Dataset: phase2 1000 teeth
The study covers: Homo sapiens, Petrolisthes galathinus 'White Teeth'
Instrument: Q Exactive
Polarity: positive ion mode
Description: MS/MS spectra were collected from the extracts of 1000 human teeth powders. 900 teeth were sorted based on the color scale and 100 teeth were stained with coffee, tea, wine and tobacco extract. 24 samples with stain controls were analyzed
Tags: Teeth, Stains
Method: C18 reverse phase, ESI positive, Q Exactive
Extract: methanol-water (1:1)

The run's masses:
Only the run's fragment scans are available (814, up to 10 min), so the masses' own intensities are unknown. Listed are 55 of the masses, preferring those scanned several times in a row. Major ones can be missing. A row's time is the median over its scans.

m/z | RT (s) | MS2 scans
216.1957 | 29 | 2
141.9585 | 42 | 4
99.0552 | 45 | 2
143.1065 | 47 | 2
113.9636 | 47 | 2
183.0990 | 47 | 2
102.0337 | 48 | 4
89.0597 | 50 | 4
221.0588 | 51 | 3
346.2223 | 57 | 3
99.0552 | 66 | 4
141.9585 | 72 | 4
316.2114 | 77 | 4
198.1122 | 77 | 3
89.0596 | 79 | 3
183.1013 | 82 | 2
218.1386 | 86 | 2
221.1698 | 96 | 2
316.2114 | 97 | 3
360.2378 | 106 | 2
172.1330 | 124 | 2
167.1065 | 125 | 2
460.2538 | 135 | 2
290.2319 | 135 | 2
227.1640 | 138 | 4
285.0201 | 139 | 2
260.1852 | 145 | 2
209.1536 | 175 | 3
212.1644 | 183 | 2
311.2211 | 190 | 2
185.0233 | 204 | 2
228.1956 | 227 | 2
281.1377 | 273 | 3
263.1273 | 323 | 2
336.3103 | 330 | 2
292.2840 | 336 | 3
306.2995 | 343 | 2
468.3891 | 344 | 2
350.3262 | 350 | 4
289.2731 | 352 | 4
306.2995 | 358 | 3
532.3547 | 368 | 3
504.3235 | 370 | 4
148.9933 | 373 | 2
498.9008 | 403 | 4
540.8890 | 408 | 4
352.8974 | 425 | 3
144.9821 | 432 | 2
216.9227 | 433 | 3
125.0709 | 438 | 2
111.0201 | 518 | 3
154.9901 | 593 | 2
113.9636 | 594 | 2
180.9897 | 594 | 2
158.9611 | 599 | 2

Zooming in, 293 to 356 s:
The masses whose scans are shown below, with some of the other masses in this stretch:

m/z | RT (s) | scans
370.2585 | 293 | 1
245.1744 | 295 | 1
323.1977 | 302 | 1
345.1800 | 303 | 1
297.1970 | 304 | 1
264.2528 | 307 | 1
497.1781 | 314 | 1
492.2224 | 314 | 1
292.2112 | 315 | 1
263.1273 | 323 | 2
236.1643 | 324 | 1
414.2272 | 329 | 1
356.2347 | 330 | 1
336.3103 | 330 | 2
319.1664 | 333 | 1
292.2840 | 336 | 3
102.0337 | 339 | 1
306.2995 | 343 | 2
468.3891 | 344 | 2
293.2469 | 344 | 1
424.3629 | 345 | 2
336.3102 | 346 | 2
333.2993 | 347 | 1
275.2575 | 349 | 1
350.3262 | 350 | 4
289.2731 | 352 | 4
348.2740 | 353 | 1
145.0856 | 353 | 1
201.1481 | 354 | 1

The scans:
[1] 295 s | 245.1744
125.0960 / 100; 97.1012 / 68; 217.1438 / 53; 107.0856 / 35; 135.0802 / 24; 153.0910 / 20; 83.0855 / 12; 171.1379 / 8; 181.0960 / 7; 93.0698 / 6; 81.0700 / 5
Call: Level 2: Diethyl azelate | C13H24O4 | [M+H]+ | CCOC(=O)CCCCCCCC(=O)OCC. Belongs to Lipids and lipid-like molecules > Fatty Acyls.
Assigned peaks: 81.0700 C6H9+; 83.0855 C6H11+; 93.0698 C7H9+; 97.1012 C7H13+; 107.0856 C8H11+; 125.0960 C8H13O+; 171.1379 C10H19O2+ from *CCCCCCCC(=O)OCC; 217.1438 C11H21O4+ (loss of C2H4)

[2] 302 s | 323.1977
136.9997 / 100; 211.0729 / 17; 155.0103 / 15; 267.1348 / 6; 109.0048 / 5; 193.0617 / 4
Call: [M+H]+ of C15H31O5P, probably butyl 3-dibutoxyphosphorylpropanoate, CCCCOC(=O)CCP(=O)(OCCCC)OCCCC. Estimated probability 0.73. Class: Organic phosphonic acids and derivatives.
Assigned peaks: 109.0048 C2H6O3P+; 136.9997 C3H6O4P+; 155.0103 C3H8O5P+; 211.0729 C7H16O5P+; 267.1348 C11H24O5P+ (loss of C4H8)
Possible structures for C15H31O5P [M+H]+ (probability): butyl 3-dibutoxyphosphorylpropanoate, CCCCOC(=O)CCP(=O)(OCCCC)OCCCC: 0.73; other: 0.27

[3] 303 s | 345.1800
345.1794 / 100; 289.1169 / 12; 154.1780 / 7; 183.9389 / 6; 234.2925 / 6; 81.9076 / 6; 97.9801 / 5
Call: Appears at about the same time as scan 2, and together they fit one molecule, C15H31O5P, as [M+H]+ there and [M+Na]+ here. That would make the ion C15H31NaO5P+.

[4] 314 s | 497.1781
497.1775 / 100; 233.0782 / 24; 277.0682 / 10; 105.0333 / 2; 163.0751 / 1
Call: Tentative composition C25H30NaO9+. Estimated probability 0.51.
Assigned peaks: 105.0333 C7H5O+; 233.0782 C11H14NaO4+; 277.0682 C12H14NaO6+; 497.1775 precursor

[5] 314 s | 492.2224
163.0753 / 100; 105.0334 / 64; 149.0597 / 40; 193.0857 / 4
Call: Ion C25H34NO9+, likely [M+NH4]+ of C25H30O9; structure open. This scan alone may not settle the call. Estimated probability 0.72.
Assigned peaks: 105.0334 C7H5O+; 149.0597 C9H9O2+; 163.0753 C10H11O2+; 193.0857 C11H13O3+

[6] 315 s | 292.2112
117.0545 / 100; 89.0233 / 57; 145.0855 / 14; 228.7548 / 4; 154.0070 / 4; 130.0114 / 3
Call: Tentative composition C14H30NO5+. Estimated probability 0.68.
Assigned peaks: 89.0233 C3H5O3+; 117.0545 C5H9O3+; 145.0855 C7H13O3+
Possible structures for C14H26O5 [M+NH4]+ (probability): dibutyl 2-ethoxy-2-methylpropanedioate, CCCCOC(=O)C(C)(OCC)C(=O)OCCCC: 0.26; other: 0.74

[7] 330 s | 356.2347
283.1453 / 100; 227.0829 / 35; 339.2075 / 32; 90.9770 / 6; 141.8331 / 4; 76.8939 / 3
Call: Precursor loses NH3 to 339.2075. Formula candidates: C24H31NNa+ 0.12. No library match.

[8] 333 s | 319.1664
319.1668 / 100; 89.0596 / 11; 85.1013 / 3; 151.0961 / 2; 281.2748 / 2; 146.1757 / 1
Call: Tentative composition C20H24NaO2+. Another ion of the same compound would help confirm this. Estimated probability 0.90.
Assigned peaks: 85.1013 C6H13+; 319.1668 precursor

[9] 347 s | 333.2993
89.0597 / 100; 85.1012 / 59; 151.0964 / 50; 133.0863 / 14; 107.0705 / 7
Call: Tentatively 2-[2-(2-tridecoxyethoxy)ethoxy]ethanol, CCCCCCCCCCCCCOCCOCCOCCO or a related isomer (C19H40O4, [M+H]+). Estimated probability 0.61. Class: Organooxygen compounds.
Assigned peaks: 85.1012 C6H13+; 107.0705 C4H11O3+; 151.0964 C6H15O4+

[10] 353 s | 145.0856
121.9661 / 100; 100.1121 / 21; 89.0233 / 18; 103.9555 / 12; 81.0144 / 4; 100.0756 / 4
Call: Ion C7H13O3+, likely [M+H]+ of C7H12O3; structure open. Some main peaks are unassigned, so the spectrum may be mixed.

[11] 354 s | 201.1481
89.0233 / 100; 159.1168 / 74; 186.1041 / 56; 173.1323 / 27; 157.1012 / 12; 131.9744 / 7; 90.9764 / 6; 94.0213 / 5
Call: Tentative composition C11H21O3+.

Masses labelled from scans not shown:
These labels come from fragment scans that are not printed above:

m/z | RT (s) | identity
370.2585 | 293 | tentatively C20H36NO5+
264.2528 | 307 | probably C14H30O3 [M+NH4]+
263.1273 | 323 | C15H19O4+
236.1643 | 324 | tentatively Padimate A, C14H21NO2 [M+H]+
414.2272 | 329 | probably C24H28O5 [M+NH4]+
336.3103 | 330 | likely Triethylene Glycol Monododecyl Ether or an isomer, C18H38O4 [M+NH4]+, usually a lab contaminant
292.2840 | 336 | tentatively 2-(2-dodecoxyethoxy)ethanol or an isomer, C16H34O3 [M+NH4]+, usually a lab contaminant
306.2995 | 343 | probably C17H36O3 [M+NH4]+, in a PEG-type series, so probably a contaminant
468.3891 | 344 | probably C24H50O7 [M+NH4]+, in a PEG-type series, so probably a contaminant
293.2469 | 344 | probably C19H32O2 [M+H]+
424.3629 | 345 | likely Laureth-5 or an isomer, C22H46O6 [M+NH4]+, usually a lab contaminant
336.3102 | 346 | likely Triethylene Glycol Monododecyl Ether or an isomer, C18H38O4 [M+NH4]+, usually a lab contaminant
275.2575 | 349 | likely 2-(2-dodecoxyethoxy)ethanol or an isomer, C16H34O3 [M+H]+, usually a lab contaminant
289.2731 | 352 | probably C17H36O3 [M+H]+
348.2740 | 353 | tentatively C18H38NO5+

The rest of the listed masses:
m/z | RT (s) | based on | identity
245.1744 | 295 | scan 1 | putatively Diethyl azelate, C13H24O4 [M+H]+, usually a lab contaminant
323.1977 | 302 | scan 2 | likely butyl 3-dibutoxyphosphorylpropanoate, C15H31O5P [M+H]+, usually a lab contaminant
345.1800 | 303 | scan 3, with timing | probably [M+Na]+ of the molecule that gives 323.1977 (likely butyl 3-dibutoxyphosphorylpropanoate), usually a lab contaminant
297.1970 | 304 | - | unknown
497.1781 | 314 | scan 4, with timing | probably [M+Na]+ of the molecule that gives 492.2224 (C25H30O9)
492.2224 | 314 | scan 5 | probably C25H30O9 [M+NH4]+
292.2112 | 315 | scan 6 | tentatively C14H30NO5+
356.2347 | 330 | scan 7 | unknown
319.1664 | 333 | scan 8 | tentatively C20H24NaO2+
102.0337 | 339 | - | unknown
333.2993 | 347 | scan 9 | tentatively 2-[2-(2-tridecoxyethoxy)ethoxy]ethanol or an isomer, C19H40O4 [M+H]+, usually a lab contaminant
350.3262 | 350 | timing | probably [M+NH4]+ of the molecule that gives 333.2993 (tentatively 2-[2-(2-tridecoxyethoxy)ethoxy]ethanol or an isomer), usually a lab contaminant
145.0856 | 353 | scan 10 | probably C7H12O3 [M+H]+ (the spectrum may be mixed)
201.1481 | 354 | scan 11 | tentatively C11H21O3+

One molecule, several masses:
- At 302 s, 2 masses probably come from one molecule, likely butyl 3-dibutoxyphosphorylpropanoate (C15H31O5P), usually a lab contaminant: 323.1977 [M+H]+ and 345.1800 [M+Na]+.
- At 314 s, 2 masses probably come from one molecule, C25H30O9: 492.2224 [M+NH4]+ and 497.1781 [M+Na]+.
- At 347 s, 2 masses probably come from one molecule, tentatively 2-[2-(2-tridecoxyethoxy)ethoxy]ethanol or an isomer (C19H40O4), usually a lab contaminant: 333.2993 [M+H]+ and 350.3262 [M+NH4]+.